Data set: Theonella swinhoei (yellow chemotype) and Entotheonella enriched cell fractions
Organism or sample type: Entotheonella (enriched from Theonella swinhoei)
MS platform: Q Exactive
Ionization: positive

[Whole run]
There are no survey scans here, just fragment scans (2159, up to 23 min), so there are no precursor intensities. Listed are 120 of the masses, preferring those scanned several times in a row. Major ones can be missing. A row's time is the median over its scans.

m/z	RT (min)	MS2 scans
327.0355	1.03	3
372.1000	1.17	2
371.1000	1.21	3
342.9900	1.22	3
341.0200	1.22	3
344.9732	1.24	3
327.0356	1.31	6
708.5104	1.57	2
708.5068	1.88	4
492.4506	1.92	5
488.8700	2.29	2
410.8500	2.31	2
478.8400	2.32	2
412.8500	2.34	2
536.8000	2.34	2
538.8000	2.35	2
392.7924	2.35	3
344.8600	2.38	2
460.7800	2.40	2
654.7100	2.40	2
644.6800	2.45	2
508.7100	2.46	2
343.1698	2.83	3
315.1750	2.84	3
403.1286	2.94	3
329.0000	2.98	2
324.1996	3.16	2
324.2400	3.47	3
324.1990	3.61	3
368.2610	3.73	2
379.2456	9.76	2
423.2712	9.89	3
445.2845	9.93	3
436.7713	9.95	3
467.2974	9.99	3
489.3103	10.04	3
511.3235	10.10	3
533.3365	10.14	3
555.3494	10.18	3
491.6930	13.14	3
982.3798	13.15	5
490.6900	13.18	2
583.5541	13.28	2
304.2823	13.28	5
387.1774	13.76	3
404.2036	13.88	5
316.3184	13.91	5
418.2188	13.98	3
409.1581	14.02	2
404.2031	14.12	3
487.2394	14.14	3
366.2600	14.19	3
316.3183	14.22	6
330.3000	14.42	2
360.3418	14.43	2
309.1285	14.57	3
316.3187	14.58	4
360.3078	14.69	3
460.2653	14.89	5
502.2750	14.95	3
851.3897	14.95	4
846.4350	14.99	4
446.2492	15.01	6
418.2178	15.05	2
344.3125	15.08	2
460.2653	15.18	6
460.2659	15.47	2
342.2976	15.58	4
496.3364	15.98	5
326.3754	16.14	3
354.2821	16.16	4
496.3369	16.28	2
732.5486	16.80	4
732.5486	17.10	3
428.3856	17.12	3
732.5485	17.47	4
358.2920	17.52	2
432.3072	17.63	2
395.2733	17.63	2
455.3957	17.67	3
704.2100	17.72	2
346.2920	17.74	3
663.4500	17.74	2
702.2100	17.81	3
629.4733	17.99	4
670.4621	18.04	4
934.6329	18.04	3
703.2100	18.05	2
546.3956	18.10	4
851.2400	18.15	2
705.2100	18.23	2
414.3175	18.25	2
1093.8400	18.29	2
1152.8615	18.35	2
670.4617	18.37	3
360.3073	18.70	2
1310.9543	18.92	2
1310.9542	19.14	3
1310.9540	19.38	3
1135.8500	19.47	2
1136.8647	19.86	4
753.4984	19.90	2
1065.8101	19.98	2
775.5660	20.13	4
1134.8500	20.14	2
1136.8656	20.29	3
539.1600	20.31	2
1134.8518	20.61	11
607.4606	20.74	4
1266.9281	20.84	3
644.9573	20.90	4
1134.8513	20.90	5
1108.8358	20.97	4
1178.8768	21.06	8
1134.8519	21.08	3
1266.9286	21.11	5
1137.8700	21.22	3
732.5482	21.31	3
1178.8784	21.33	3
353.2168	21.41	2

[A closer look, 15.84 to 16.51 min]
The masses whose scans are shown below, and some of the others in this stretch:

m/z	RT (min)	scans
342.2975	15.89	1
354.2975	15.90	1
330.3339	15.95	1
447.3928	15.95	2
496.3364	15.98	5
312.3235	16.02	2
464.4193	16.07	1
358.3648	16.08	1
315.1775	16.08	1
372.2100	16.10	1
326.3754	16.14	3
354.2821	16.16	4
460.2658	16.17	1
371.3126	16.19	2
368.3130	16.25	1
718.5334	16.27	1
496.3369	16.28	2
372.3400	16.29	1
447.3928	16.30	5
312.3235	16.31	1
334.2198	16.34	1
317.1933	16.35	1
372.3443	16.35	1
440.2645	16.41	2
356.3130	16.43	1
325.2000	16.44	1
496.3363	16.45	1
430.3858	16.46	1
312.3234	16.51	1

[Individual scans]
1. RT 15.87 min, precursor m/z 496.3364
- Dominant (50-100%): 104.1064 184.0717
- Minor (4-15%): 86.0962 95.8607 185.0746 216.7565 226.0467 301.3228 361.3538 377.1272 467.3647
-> LPC 16:0, C24H50NO7P, [M+H]+; lysophosphatidylcholine by its class-specific fragments.
Annotated peaks: 86.0962 = C5H12N+; 104.1064 = C5H14NO+; 184.0717 = C5H15NO4P+; 226.0467 = C6H13NO6P+

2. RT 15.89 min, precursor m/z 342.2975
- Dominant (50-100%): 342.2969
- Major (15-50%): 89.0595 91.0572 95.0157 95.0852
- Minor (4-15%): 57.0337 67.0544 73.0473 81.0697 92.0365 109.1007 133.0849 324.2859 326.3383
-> By mass alone: 133.0849 C6H13O3+, 109.1007 C8H13+, 95.0852 C7H11+, 89.0595 C4H9O2+, 81.0697 C6H9+, 67.0544 C5H7+, 57.0337 C3H5O+.

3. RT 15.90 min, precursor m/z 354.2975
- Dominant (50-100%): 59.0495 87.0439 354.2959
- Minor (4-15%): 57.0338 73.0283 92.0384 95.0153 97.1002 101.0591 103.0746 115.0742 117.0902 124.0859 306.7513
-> The ion is C21H40NO3+.
Annotated peaks: 57.0338 = C3H5O+; 59.0495 = C3H7O+; 73.0283 = C3H5O2+; 87.0439 = C4H7O2+; 97.1002 = C7H13+; 101.0591 = C5H9O2+; 103.0746 = C5H11O2+; 115.0742 = C6H11O2+; 117.0902 = C6H13O2+; 354.2959 = C21H40NO3+ precursor

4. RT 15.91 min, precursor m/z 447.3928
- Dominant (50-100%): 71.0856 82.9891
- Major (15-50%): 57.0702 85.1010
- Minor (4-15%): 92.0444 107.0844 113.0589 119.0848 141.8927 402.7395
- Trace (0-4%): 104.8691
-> Ion C26H56O3P+, likely [M+H]+ of C26H55O3P; structure open.
Annotated peaks: 57.0702 = C4H9+; 71.0856 = C5H11+; 82.9891 = H4O3P+; 85.1010 = C6H13+; 107.0844 = C8H11+; 119.0848 = C9H11+

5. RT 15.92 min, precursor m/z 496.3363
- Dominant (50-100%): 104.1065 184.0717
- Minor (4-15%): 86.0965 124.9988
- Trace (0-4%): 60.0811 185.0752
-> [M+H]+ of LPC 16:0, C24H50NO7P (rule-based lipid annotation).
Annotated peaks: 86.0965 = C5H12N+; 104.1065 = C5H14NO+; 124.9988 = C2H6O4P+; 184.0717 = C5H15NO4P+

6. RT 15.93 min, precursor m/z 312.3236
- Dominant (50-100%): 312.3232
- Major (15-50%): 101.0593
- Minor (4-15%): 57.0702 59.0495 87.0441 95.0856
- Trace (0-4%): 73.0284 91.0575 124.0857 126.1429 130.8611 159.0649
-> Ion formula probably C20H42NO+.

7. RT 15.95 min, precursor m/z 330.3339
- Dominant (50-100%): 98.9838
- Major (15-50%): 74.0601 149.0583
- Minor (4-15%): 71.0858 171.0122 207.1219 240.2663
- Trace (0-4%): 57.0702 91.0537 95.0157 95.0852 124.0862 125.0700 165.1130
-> Ion formula probably C20H44NO2+. Much of the strong signal is not assigned to this ion.

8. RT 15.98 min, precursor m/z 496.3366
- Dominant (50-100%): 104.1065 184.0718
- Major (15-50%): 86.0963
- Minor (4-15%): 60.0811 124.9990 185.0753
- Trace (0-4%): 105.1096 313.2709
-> Lipid: LPC 16:0 (C24H50NO7P, [M+H]+). The spectrum gives chain length, not branching or attachment site.
Annotated peaks: 60.0811 = C3H10N+; 86.0963 = C5H12N+; 104.1065 = C5H14NO+; 124.9990 = C2H6O4P+; 184.0718 = C5H15NO4P+

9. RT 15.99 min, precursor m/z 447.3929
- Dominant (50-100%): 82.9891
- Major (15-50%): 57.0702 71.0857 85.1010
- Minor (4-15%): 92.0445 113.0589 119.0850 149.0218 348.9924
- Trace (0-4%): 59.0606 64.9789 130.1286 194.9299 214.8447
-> Ion C26H56O3P+, likely [M+H]+ of C26H55O3P; structure open.
Annotated peaks: 57.0702 = C4H9+; 71.0857 = C5H11+; 82.9891 = H4O3P+; 85.1010 = C6H13+; 119.0850 = C9H11+

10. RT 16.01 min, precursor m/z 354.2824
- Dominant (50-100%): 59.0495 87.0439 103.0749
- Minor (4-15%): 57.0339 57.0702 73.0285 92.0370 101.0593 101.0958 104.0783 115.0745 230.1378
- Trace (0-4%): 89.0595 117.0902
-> Ion C17H40NO6+, likely [M+NH4]+ of C17H36O6; structure open. Likely class: Organooxygen compounds.
Annotated peaks: 57.0339 = C3H5O+; 57.0702 = C4H9+; 59.0495 = C3H7O+; 73.0285 = C3H5O2+; 87.0439 = C4H7O2+; 101.0593 = C5H9O2+; 101.0958 = C6H13O+; 103.0749 = C5H11O2+; 115.0745 = C6H11O2+
Possible structures for C17H36O6 [M+NH4]+ (probability): CCCCOCCOCCOCOCCOCCOCCCC: 0.42; none of these: 0.58

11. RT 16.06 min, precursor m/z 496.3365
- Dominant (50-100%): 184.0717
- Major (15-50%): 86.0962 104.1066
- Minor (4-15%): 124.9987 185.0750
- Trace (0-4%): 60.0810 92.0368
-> Lipid: LPC 16:0 (C24H50NO7P, [M+H]+).
Annotated peaks: 86.0962 = C5H12N+; 104.1066 = C5H14NO+; 124.9987 = C2H6O4P+; 184.0717 = C5H15NO4P+

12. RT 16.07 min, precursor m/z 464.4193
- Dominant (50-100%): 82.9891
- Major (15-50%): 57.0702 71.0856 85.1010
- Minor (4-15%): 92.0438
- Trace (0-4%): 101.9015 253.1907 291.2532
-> Ion formula probably C26H59NO3P+. This ion alone may not settle the call.
Annotated peaks: 57.0702 = C4H9+; 71.0856 = C5H11+; 82.9891 = H4O3P+; 85.1010 = C6H13+

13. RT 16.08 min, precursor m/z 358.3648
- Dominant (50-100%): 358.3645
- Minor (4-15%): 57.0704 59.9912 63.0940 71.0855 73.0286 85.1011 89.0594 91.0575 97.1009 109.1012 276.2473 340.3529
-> The ion is C22H48NO2+.
Annotated peaks: 57.0704 = C4H9+; 71.0855 = C5H11+; 73.0286 = C3H5O2+; 85.1011 = C6H13+; 97.1009 = C7H13+; 109.1012 = C8H13+; 358.3645 = C22H48NO2+ precursor
Possible structures for C22H44O2 [M+NH4]+ (probability): Butyl stearate, CCCCCCCCCCCCCCCCCC(=O)OCCCC: 0.29; behenic-acid, CCCCCCCCCCCCCCCCCCCCCC(=O)O: 0.14; none of these: 0.57

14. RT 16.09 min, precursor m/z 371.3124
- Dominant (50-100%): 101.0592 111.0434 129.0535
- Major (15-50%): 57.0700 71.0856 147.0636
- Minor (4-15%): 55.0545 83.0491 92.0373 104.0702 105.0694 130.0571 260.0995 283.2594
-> Level 3: C22H42O4 | [M+H]+ | Di(2-ethylhexyl) adipate or isomer | CCCCC(CC)COC(=O)CCCCC(=O)OCC(CC)CCCC. Belongs to Lipids and lipid-like molecules / Fatty Acyls.
Annotated peaks: 55.0545 = C4H7+; 57.0700 = C4H9+; 71.0856 = C5H11+; 83.0491 = C5H7O+; 101.0592 = C5H9O2+; 111.0434 = C6H7O2+; 129.0535 = C6H9O3+; 147.0636 = C6H11O4+

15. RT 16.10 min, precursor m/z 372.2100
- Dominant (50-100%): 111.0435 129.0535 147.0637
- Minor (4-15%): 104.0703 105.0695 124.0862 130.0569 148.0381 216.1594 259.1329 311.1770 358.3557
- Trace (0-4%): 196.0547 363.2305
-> Candidate ion formulas, none certain: C17H30N3O6+ 0.74. Top candidate: [M+H]+ of C17H29N3O6. Under C17H30N3O6+: fragment formulas: 148.0381 C8H6NO2+, 147.0637 C6H11O4+, 129.0535 C6H9O3+, 124.0862 C6H10N3+, 111.0435 C6H7O2+, 105.0695 C8H9+, 104.0703 C4H10NO2+.

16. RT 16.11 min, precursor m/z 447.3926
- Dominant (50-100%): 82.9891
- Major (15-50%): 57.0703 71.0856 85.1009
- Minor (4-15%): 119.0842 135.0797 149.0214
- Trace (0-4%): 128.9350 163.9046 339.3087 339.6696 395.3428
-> Ion C26H56O3P+, likely [M+H]+ of C26H55O3P; structure open.
Annotated peaks: 57.0703 = C4H9+; 71.0856 = C5H11+; 82.9891 = H4O3P+; 85.1009 = C6H13+; 119.0842 = C9H11+

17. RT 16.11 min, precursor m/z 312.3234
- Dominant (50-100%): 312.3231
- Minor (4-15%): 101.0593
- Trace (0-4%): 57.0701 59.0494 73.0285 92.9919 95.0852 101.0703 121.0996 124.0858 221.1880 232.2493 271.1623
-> Ion formula probably C20H42NO+.

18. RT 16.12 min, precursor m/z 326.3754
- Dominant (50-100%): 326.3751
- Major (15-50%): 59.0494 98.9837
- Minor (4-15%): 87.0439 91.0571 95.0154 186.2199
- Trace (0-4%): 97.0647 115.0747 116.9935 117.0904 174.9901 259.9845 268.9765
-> By mass alone: 115.0747 C6H11O2+, 87.0439 C4H7O2+, 59.0494 C3H7O+.

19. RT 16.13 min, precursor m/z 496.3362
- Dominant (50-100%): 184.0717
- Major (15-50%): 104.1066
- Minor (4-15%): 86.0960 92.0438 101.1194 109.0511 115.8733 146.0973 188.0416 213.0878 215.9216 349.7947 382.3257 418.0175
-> Fragments are those of a lysophosphatidylcholine. Mass fits LPC 16:0, C24H50NO7P, as [M+H]+. The spectrum gives chain length, not branching or attachment site.
Annotated peaks: 86.0960 = C5H12N+; 104.1066 = C5H14NO+; 184.0717 = C5H15NO4P+; 213.0878 = C7H18O5P+

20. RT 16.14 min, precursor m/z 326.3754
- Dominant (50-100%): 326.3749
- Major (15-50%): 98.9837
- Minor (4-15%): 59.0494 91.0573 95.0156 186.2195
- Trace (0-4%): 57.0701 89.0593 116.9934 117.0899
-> Ion formula probably C22H48N+.

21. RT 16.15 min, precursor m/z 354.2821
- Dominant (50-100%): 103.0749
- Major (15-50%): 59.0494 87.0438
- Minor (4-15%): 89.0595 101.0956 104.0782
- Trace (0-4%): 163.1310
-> Ion C17H40NO6+, likely [M+NH4]+ of C17H36O6; structure open. Likely class: Organooxygen compounds.
Annotated peaks: 59.0494 = C3H7O+; 87.0438 = C4H7O2+; 89.0595 = C4H9O2+; 101.0956 = C6H13O+; 103.0749 = C5H11O2+
Possible structures for C17H36O6 [M+NH4]+ (probability): CCCCOCCOCCOCOCCOCCOCCCC: 0.42; none of these: 0.58

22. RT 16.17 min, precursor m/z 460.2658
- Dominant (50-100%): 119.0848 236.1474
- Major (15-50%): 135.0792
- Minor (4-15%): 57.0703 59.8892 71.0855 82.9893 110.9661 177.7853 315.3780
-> Ion formula probably C26H38NO6+.
Annotated peaks: 57.0703 = C4H9+; 71.0855 = C5H11+; 119.0848 = C9H11+; 135.0792 = C9H11O+; 236.1474 = C10H22NO5+

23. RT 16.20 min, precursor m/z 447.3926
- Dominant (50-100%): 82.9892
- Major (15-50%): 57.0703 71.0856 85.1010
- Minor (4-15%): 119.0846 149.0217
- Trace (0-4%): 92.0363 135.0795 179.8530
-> Ion C26H56O3P+, likely [M+H]+ of C26H55O3P; structure open.
Annotated peaks: 57.0703 = C4H9+; 71.0856 = C5H11+; 82.9892 = H4O3P+; 85.1010 = C6H13+; 119.0846 = C9H11+

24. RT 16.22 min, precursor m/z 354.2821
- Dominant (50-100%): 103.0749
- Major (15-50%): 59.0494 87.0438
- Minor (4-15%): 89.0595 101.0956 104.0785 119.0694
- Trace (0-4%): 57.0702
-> Ion C17H40NO6+, likely [M+NH4]+ of C17H36O6; structure open. Likely class: Organooxygen compounds.
Annotated peaks: 59.0494 = C3H7O+; 87.0438 = C4H7O2+; 89.0595 = C4H9O2+; 101.0956 = C6H13O+; 103.0749 = C5H11O2+; 119.0694 = C5H11O3+
Possible structures for C17H36O6 [M+NH4]+ (probability): CCCCOCCOCCOCOCCOCCOCCCC: 0.42; none of these: 0.58

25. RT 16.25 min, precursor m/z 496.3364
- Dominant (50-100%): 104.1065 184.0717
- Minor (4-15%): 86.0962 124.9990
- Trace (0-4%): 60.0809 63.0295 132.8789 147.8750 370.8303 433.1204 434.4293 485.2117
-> LPC 16:0, C24H50NO7P, [M+H]+; lysophosphatidylcholine by its class-specific fragments.
Annotated peaks: 86.0962 = C5H12N+; 104.1065 = C5H14NO+; 124.9990 = C2H6O4P+; 184.0717 = C5H15NO4P+

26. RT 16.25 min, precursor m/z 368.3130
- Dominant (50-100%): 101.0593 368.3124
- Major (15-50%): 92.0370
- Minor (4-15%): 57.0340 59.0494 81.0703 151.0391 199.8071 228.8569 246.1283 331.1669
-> Ion formula probably C22H42NO3+.
Annotated peaks: 57.0340 = C3H5O+; 59.0494 = C3H7O+; 81.0703 = C6H9+; 101.0593 = C5H9O2+; 368.3124 = C22H42NO3+ precursor

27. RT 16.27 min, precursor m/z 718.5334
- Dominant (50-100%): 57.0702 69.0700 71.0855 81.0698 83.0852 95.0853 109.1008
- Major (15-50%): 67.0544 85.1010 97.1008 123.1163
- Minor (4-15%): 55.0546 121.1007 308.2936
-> The ion is C39H77NO8P+. Likely class: Glycerophospholipids.
Annotated peaks: 55.0546 = C4H7+; 57.0702 = C4H9+; 67.0544 = C5H7+; 69.0700 = C5H9+; 71.0855 = C5H11+; 81.0698 = C6H9+; 83.0852 = C6H11+; 85.1010 = C6H13+; 95.0853 = C7H11+; 97.1008 = C7H13+; 109.1008 = C8H13+; 121.1007 = C9H13+; 123.1163 = C9H15+; 308.2936 = C20H38NO+

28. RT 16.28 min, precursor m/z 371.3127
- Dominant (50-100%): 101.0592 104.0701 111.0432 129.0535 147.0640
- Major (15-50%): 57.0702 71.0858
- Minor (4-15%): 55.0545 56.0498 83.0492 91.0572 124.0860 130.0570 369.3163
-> Likely Di(2-ethylhexyl) adipate, CCCCC(CC)COC(=O)CCCCC(=O)OCC(CC)CCCC (C22H42O4, [M+H]+). Likely class: Fatty Acyls.
Annotated peaks: 55.0545 = C4H7+; 57.0702 = C4H9+ (*CCCC); 71.0858 = C5H11+; 83.0492 = C5H7O+; 101.0592 = C5H9O2+; 111.0432 = C6H7O2+; 129.0535 = C6H9O3+; 147.0640 = C6H11O4+
Possible structures for C22H42O4 [M+H]+ (probability): Di(2-ethylhexyl) adipate, CCCCC(CC)COC(=O)CCCCC(=O)OCC(CC)CCCC: 0.86; none of these: 0.14

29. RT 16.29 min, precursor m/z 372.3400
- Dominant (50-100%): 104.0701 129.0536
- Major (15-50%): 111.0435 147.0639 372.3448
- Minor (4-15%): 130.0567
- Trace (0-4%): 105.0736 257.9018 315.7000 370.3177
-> By mass alone: 129.0536 C6H9O3+, 111.0435 C6H7O2+, 104.0701 C4H10NO2+.

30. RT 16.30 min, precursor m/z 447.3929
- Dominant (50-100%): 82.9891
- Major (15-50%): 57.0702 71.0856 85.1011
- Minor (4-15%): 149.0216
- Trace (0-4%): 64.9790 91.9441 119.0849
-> Ion C26H56O3P+, likely [M+H]+ of C26H55O3P; structure open.
Annotated peaks: 57.0702 = C4H9+; 71.0856 = C5H11+; 82.9891 = H4O3P+; 85.1011 = C6H13+

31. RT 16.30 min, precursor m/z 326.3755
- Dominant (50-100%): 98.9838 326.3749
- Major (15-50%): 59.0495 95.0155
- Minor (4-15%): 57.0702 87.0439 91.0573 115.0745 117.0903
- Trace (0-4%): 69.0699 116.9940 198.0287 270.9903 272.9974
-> Ion formula probably C22H48N+. Much of the strong signal is not assigned to this ion.

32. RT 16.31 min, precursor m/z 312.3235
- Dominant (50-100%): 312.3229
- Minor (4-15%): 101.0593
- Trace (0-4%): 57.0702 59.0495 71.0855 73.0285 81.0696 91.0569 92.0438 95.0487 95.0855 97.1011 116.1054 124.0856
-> Ion formula probably C20H42NO+.

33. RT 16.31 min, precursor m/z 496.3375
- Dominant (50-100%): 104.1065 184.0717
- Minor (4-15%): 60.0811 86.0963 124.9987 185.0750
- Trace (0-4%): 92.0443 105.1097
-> Lipid: LPC 16:0 (C24H50NO7P, [M+H]+). Branching and the place of the chain on the backbone are not determined.
Annotated peaks: 60.0811 = C3H10N+; 86.0963 = C5H12N+; 104.1065 = C5H14NO+; 124.9987 = C2H6O4P+; 184.0717 = C5H15NO4P+

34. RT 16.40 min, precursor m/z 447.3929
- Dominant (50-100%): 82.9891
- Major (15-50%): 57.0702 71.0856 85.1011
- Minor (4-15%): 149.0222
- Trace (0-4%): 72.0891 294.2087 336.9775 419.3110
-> Ion C26H56O3P+, likely [M+H]+ of C26H55O3P; structure open.
Annotated peaks: 57.0702 = C4H9+; 71.0856 = C5H11+; 82.9891 = H4O3P+; 85.1011 = C6H13+

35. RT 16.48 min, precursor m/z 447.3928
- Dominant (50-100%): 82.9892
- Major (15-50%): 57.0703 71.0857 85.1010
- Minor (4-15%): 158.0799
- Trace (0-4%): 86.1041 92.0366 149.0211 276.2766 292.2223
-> Ion C26H56O3P+, likely [M+H]+ of C26H55O3P; structure open.
Annotated peaks: 57.0703 = C4H9+; 71.0857 = C5H11+; 82.9892 = H4O3P+; 85.1010 = C6H13+

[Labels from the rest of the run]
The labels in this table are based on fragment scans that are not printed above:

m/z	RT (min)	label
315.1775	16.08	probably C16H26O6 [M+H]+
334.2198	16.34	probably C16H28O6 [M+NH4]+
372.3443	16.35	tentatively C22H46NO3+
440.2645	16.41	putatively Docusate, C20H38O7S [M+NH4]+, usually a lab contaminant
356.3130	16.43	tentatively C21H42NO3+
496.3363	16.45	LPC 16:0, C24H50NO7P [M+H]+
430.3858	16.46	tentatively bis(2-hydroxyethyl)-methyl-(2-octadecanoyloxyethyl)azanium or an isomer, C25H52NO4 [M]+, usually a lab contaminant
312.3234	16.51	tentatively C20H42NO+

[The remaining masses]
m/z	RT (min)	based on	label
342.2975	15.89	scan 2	unlabelled
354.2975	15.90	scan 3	C21H40NO3+
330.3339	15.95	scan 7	tentatively C20H44NO2+ (the spectrum may be mixed)
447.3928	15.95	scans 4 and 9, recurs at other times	probably C26H55O3P [M+H]+ (perhaps background, or a peak's tail)
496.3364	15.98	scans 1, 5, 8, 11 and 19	LPC 16:0, C24H50NO7P [M+H]+
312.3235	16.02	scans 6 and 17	tentatively C20H42NO+
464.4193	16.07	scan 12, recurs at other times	tentatively C26H59NO3P+ (perhaps background, or a peak's tail)
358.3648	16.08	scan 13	C22H48NO2+
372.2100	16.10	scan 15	unlabelled
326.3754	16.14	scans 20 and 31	tentatively C22H48N+
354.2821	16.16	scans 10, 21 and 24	probably C17H36O6 [M+NH4]+
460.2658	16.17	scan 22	tentatively C26H38NO6+
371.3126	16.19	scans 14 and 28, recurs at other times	likely Di(2-ethylhexyl) adipate, C22H42O4 [M+H]+, usually a lab contaminant (perhaps background, or a peak's tail)
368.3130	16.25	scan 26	tentatively C22H42NO3+
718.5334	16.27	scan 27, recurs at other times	C39H77NO8P+ (perhaps background, or a peak's tail)
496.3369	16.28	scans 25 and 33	LPC 16:0, C24H50NO7P [M+H]+
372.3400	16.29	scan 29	unlabelled
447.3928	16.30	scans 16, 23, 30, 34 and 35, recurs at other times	probably C26H55O3P [M+H]+ (perhaps background, or a peak's tail)
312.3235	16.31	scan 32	tentatively C20H42NO+
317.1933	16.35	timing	probably [M+H]+ of the molecule that gives 334.2198 (C16H28O6)
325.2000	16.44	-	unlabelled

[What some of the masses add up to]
- At 16.34 min, 2 masses probably come from one molecule, C16H28O6: 334.2198 [M+NH4]+ and 317.1933 [M+H]+.